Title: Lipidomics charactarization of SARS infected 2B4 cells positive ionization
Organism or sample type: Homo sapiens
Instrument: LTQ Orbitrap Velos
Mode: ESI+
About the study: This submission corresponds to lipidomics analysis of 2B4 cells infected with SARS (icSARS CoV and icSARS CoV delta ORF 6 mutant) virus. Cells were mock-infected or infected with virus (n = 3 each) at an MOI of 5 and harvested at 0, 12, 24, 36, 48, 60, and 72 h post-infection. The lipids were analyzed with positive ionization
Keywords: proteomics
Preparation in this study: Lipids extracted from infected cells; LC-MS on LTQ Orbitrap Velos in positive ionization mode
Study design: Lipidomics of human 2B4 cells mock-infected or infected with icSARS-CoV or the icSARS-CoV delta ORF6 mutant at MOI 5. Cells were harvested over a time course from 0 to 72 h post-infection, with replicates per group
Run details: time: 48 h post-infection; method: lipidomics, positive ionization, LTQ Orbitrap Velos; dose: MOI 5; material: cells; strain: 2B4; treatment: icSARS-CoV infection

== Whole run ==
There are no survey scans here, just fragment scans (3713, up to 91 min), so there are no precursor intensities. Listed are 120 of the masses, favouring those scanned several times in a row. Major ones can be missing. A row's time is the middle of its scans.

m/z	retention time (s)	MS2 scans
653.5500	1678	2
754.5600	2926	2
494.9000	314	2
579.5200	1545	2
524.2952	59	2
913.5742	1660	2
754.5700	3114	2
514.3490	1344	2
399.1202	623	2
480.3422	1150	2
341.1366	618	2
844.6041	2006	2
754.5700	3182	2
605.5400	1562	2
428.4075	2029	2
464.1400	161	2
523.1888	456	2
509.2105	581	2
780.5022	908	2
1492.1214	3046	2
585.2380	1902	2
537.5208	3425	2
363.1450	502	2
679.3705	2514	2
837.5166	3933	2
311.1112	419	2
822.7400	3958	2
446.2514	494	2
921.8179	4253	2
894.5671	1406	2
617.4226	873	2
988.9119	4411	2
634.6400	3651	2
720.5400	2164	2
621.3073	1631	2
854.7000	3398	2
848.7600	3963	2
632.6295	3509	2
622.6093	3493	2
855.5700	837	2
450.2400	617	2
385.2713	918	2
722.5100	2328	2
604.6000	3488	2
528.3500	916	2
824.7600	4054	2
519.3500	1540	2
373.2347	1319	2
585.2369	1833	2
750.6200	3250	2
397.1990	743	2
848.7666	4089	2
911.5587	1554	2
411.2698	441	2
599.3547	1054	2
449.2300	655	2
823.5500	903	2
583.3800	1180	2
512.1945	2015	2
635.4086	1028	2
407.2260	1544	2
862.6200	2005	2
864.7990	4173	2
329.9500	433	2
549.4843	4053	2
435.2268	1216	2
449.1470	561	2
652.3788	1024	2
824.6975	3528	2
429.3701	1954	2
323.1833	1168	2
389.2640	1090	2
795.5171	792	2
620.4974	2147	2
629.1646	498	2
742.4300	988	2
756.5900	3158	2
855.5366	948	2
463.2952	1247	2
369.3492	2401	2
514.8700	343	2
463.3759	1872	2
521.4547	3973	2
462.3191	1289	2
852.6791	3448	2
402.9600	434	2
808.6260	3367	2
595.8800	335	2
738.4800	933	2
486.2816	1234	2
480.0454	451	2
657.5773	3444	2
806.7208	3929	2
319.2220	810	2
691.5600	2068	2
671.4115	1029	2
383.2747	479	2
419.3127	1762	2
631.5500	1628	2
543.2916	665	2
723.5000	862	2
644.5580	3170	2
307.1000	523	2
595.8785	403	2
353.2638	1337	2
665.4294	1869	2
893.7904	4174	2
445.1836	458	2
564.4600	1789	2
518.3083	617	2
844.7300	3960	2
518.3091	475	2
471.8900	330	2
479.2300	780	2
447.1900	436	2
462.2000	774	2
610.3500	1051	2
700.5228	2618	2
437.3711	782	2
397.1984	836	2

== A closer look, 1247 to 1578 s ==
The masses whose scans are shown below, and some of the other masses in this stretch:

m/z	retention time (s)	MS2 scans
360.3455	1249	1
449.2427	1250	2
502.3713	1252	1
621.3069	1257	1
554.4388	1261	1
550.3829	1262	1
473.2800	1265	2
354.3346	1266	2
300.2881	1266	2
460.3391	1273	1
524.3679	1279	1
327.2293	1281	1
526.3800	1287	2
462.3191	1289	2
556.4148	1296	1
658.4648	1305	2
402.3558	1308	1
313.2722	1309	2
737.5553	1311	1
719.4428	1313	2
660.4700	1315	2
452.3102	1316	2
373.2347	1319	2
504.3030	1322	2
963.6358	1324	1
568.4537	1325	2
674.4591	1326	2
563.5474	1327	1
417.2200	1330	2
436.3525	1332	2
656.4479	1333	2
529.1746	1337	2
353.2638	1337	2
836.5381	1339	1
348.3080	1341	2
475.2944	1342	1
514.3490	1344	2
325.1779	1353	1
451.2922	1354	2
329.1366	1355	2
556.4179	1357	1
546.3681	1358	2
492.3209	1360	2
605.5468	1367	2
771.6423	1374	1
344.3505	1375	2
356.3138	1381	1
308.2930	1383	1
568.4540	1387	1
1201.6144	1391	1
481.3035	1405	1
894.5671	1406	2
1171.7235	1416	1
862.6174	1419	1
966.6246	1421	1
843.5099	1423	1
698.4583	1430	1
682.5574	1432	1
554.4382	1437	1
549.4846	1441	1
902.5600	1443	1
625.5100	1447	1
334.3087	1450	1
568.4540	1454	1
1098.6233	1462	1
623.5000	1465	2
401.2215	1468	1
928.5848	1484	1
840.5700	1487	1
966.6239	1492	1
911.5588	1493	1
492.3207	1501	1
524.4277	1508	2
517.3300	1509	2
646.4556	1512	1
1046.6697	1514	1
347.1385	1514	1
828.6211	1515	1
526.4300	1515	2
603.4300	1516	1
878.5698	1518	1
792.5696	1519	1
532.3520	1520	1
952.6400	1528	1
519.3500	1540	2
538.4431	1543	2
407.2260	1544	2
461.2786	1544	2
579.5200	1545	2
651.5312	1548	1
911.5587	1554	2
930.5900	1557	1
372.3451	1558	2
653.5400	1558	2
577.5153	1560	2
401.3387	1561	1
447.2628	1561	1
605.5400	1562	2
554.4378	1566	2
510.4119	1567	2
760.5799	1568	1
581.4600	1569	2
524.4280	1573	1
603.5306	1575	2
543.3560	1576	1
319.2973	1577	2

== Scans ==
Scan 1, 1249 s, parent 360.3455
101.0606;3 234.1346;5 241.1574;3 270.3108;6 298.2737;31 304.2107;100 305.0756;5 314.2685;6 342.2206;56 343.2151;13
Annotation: Tentative composition C21H46NO3+. Some main peaks are unassigned, so the spectrum may be mixed.

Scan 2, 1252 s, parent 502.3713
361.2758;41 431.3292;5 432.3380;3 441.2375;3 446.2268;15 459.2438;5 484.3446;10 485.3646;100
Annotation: Tentative composition C27H52NO7+. This scan alone may not settle the call. Some main peaks are unassigned, so the spectrum may be mixed.

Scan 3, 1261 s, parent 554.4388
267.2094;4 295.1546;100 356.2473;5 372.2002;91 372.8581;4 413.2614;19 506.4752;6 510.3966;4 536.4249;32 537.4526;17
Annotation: Tentative composition C32H60NO6+.

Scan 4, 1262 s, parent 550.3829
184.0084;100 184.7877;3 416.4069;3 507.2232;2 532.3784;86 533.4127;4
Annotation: Tentative composition C28H57NO7P+. This scan alone may not settle the call.

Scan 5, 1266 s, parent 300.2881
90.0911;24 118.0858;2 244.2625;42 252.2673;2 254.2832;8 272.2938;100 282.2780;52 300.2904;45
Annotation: Fragments: 282.2780 C18H36NO+, 272.2938 C17H38NO+, 254.2832 C17H36N+, 244.2625 C15H34NO+, 90.0911 C4H12NO+. Likely formula C18H37NO2 ([M+H]+, ion C18H38NO2+).

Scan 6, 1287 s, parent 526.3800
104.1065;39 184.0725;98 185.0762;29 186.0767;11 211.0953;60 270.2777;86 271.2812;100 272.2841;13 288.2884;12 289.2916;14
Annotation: Low-mass fragments fit 104.1065 C5H14NO+. Commonly read as 104.1065 (choline), though other structures fit. No formula scored well. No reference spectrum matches.

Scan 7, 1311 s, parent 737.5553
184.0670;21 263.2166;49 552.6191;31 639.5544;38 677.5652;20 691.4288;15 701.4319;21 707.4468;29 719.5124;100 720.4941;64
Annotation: Tentative composition C42H78N2O6P+. Some main peaks are unassigned, so the spectrum may be mixed.

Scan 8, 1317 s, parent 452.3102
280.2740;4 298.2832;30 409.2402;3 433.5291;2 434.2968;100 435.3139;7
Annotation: Composition C22H47NO6P+; not identified further. This scan alone may not settle the call.

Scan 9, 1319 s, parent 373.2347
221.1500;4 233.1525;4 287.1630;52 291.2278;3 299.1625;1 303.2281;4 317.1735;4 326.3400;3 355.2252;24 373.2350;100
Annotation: Precursor loses H2O to 355.2252. Assigned ions: 355.2252 C23H31O3+, 287.1630 C18H23O3+. Likely formula C23H32O4 ([M+H]+, ion C23H33O4+).

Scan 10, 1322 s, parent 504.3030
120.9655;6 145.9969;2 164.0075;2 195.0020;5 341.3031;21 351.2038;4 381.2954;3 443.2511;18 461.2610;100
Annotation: Assigned ions: 461.2610 C21H43NaO7P+, 443.2511 C21H41NaO6P+, 341.3031 C21H41O3+. C23H48NO7P, seen as [M+Na]+: LPE 18:0.

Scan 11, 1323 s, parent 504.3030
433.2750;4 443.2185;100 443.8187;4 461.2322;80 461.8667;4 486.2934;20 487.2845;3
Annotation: Precursor loses H2O to 486.2934. Tentative composition C23H48NNaO7P+. This scan alone may not settle the call. Some main peaks are unassigned, so the spectrum may be mixed.

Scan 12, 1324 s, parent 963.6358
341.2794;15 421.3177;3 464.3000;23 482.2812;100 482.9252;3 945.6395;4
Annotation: Tentative composition C46H97N2O14P2+. This scan alone may not settle the call.

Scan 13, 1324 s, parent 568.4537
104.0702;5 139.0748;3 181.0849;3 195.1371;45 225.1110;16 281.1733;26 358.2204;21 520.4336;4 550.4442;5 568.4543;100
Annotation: Assigned product ions: 358.2204 C18H32NO6+, 281.1733 C16H25O4+, 225.1110 C12H17O4+, 195.1371 C12H19O2+. Tentative composition C33H62NO6+.

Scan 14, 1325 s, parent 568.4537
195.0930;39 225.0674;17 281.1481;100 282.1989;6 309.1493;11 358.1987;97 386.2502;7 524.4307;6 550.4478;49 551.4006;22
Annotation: Tentative composition C33H62NO6+. This scan alone may not settle the call.

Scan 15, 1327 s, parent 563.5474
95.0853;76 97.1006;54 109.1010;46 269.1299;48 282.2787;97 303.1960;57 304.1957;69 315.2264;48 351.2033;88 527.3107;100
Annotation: The ion at 282.2787 would be the monomer if this is a proton-bound dimer. Low-mass fragments fit 109.1010 C8H13+, 97.1006 C7H13+, 95.0853 C7H11+. No formula scored well. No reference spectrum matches.

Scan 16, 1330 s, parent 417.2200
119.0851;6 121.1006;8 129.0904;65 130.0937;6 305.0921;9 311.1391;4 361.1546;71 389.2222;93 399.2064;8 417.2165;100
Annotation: Low-mass fragments fit 129.0904 C7H13O2+, 121.1006 C9H13+, 119.0851 C9H11+. No formula scored well. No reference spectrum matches.

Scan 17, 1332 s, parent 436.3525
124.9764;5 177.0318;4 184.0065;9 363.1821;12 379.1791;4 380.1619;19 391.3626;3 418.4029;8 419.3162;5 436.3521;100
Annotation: Composition C23H51NO4P+; not identified further. This scan alone may not settle the call.

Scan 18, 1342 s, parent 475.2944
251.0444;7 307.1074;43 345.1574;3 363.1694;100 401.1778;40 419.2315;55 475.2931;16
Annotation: Assigned ions: 419.2315 C24H36O4P+, 363.1694 C20H28O4P+, 307.1074 C16H20O4P+. Likely formula C28H43O4P ([M+H]+, ion C28H44O4P+). Class: Organic phosphoric acids and derivatives.
Candidates for C28H43O4P [M+H]+, with the chance of each:
- bis(2,4-ditert-butylphenyl) hydrogen phosphate, CC(C)(C)c1ccc(OP(=O)(O)Oc2ccc(C(C)(C)C)cc2C(C)(C)C)c(C(C)(C)C)c1 0.35
- something else 0.65

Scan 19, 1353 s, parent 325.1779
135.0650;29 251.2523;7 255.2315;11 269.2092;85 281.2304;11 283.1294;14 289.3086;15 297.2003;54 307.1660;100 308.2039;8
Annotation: Tentative composition C21H25O3+.

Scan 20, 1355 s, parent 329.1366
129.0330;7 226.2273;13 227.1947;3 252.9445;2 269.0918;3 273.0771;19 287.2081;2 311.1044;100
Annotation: Tentative composition C19H21O5+. This scan alone may not settle the call. Some main peaks are unassigned, so the spectrum may be mixed.

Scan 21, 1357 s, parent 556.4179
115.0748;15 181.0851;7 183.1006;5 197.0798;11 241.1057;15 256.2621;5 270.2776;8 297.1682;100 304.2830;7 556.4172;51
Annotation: Fragments: 297.1682 C16H25O5+, 241.1057 C12H17O5+. Tentative composition C31H58NO7+.

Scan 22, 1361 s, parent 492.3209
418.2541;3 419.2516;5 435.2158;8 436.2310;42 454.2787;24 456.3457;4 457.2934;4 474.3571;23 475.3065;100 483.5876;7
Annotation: Tentative composition C28H47NO4P+. Another ion of the same compound would help confirm this. Some main peaks are unassigned, so the spectrum may be mixed.

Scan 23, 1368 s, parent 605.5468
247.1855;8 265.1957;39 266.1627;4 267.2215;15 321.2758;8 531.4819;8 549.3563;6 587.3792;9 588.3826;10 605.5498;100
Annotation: Composition C39H73O4+; not identified further. This scan alone may not settle the call.

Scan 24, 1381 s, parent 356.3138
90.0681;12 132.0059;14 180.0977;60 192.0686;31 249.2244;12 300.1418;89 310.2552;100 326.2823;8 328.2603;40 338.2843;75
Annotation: Composition C21H42NO3+; not identified further. This scan alone may not settle the call. Some main peaks are unassigned, so the spectrum may be mixed.

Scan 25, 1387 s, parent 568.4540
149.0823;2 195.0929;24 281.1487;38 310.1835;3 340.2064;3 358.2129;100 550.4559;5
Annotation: Tentative composition C33H62NO6+. This scan alone may not settle the call. Some main peaks are unassigned, so the spectrum may be mixed.

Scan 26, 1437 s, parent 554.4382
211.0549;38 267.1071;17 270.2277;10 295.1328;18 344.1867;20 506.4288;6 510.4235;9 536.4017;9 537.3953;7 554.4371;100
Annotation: Tentative composition C32H60NO6+. This scan alone may not settle the call.

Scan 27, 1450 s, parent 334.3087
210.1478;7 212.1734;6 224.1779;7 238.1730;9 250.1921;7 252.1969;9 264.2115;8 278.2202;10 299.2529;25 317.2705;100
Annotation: Tentative composition C22H40NO+.

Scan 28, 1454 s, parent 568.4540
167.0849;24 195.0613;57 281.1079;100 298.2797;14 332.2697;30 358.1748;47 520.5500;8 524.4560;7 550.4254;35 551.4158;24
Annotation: Tentative composition C33H62NO6+. This scan alone may not settle the call.

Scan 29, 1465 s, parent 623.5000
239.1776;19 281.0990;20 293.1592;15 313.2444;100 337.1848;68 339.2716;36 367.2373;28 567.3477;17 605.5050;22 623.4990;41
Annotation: Composition C41H67O4+; not identified further. This scan alone may not settle the call. Some main peaks are unassigned, so the spectrum may be mixed.

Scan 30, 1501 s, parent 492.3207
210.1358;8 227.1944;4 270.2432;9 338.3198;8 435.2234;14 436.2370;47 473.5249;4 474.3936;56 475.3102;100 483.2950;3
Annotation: Tentative composition C28H47NO4P+. Another ion of the same compound would help confirm this. Some main peaks are unassigned, so the spectrum may be mixed.

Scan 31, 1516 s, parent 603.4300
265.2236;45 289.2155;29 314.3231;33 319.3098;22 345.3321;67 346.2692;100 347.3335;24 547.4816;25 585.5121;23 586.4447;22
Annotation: No formula scored well. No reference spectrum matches.

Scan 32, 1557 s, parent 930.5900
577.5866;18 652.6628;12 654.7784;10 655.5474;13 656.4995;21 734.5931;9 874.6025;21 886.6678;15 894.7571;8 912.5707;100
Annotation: Tentative composition C49H87NO13P+. What was isolated is the M+2 isotope of that ion.

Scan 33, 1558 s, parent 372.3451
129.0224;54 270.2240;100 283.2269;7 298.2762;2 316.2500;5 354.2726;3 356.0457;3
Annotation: Tentative composition C22H46NO3+. This scan alone may not settle the call.

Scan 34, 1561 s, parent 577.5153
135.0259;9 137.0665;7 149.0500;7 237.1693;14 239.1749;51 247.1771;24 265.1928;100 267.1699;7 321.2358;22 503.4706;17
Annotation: Composition C37H69O4+; not identified further. This scan alone may not settle the call.

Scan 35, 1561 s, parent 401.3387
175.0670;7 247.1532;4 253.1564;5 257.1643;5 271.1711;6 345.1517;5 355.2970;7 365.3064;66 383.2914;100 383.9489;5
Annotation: Composition C27H45O2+; not identified further. This scan alone may not settle the call. Some main peaks are unassigned, so the spectrum may be mixed.

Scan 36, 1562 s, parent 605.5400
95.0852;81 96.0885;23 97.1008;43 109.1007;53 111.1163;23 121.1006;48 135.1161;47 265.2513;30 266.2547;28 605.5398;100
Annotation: Low-mass fragments fit 135.1161 C10H15+, 121.1006 C9H13+, 109.1007 C8H13+, 97.1008 C7H13+, 95.0852 C7H11+. No formula scored well. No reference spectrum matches.

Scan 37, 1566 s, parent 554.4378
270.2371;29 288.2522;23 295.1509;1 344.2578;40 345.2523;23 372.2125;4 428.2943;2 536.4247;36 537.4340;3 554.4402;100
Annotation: Tentative composition C32H60NO6+. This scan alone may not settle the call.

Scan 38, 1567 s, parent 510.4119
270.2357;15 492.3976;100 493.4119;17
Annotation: Composition C30H56NO5+; not identified further. This scan alone may not settle the call.

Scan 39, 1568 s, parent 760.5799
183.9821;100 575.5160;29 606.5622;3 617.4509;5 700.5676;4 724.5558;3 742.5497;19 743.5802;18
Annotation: Tentative composition C42H83NO8P+. Some main peaks are unassigned, so the spectrum may be mixed.

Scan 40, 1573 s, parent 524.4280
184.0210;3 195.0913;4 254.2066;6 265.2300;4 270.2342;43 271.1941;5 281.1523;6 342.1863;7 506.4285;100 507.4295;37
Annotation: Tentative composition C31H58NO5+. This scan alone may not settle the call.

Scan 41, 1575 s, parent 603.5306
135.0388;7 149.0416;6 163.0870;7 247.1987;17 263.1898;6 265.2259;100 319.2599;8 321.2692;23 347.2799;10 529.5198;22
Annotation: Composition C39H71O4+; not identified further. This scan alone may not settle the call.

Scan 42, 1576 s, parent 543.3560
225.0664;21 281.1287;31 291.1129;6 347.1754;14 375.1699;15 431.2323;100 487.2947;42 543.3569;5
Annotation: Precursor loses C4H8 to 487.2947. Assigned product ions: 487.2947 C29H44O4P+, 431.2323 C25H36O4P+, 375.1699 C21H28O4P+, 347.1754 C20H28O3P+, 281.1287 C15H22O3P+, 225.0664 C11H14O3P+. Likely formula C33H51O4P ([M+H]+, ion C33H52O4P+).

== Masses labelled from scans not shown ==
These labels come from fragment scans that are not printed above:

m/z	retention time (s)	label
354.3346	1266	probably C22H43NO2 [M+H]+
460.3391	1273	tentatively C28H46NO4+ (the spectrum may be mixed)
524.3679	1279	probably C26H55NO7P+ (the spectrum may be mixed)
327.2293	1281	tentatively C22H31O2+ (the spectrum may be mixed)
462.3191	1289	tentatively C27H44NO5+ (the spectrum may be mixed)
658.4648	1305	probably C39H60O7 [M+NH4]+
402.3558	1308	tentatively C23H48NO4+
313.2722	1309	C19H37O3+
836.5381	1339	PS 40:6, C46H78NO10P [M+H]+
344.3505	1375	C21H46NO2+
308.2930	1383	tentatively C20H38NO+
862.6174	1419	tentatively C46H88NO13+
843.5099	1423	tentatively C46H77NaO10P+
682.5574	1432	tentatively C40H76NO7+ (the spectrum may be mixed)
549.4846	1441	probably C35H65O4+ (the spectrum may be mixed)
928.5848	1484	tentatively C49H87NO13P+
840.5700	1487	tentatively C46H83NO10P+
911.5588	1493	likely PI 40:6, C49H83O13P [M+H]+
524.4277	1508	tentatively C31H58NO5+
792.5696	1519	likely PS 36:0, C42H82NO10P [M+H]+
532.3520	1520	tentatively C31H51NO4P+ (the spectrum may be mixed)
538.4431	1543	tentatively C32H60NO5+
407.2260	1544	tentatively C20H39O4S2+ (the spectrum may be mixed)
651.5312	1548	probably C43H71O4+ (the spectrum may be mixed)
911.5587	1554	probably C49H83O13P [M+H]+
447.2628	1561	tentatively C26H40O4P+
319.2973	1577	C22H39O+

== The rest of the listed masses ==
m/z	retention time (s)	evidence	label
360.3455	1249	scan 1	tentatively C21H46NO3+ (the spectrum may be mixed)
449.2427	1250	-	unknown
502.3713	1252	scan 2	tentatively C27H52NO7+ (the spectrum may be mixed)
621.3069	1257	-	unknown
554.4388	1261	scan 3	tentatively C32H60NO6+
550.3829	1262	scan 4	tentatively C28H57NO7P+
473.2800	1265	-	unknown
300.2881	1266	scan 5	probably C18H37NO2 [M+H]+
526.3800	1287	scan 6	unknown
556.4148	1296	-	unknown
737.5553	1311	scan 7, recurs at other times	tentatively C42H78N2O6P+ (the spectrum may be mixed) (perhaps background, or a peak's tail)
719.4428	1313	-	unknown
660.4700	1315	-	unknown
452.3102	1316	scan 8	probably C22H47NO6P+
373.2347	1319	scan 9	probably C23H32O4 [M+H]+
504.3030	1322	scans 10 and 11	putatively LPE 18:0, C23H48NO7P [M+Na]+
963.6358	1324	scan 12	tentatively C46H97N2O14P2+
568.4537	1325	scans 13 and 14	tentatively C33H62NO6+
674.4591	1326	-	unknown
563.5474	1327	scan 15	unknown
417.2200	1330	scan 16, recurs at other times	unknown (perhaps background, or a peak's tail)
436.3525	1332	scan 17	probably C23H51NO4P+
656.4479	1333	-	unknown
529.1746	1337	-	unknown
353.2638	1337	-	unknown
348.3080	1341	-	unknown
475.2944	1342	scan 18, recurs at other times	probably C28H43O4P [M+H]+ (perhaps background, or a peak's tail)
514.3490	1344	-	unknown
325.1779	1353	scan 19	tentatively C21H25O3+
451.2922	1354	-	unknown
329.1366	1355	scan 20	tentatively C19H21O5+ (the spectrum may be mixed)
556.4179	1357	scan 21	tentatively C31H58NO7+
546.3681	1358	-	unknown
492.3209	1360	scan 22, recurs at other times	tentatively C28H47NO4P+ (the spectrum may be mixed) (perhaps background, or a peak's tail)
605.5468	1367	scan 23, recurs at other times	probably C39H73O4+ (perhaps background, or a peak's tail)
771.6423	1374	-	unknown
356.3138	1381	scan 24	probably C21H42NO3+ (the spectrum may be mixed)
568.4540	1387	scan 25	tentatively C33H62NO6+ (the spectrum may be mixed)
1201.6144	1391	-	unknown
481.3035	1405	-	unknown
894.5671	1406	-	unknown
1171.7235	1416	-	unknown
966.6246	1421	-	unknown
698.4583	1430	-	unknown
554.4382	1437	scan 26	tentatively C32H60NO6+
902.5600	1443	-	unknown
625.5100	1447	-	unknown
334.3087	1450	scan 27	tentatively C22H40NO+
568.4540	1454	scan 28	tentatively C33H62NO6+
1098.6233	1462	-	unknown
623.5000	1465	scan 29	probably C41H67O4+ (the spectrum may be mixed)
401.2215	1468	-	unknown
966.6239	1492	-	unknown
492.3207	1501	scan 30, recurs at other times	tentatively C28H47NO4P+ (the spectrum may be mixed) (perhaps background, or a peak's tail)
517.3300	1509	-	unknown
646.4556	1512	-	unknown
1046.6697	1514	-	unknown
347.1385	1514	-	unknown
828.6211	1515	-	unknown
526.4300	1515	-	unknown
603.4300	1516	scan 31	unknown
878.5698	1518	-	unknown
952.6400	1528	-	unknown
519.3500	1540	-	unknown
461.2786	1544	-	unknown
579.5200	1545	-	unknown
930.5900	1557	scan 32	perhaps an isotope peak of C49H87NO13P+
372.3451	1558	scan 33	tentatively C22H46NO3+
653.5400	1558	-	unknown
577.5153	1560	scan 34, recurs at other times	probably C37H69O4+ (perhaps background, or a peak's tail)
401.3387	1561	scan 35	probably C27H45O2+ (the spectrum may be mixed)
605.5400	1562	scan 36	unknown
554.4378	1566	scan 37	tentatively C32H60NO6+
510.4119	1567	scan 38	probably C30H56NO5+
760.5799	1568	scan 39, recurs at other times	tentatively C42H83NO8P+ (the spectrum may be mixed) (perhaps background, or a peak's tail)
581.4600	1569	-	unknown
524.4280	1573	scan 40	tentatively C31H58NO5+
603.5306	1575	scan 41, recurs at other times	probably C39H71O4+ (perhaps background, or a peak's tail)
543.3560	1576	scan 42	probably C33H51O4P [M+H]+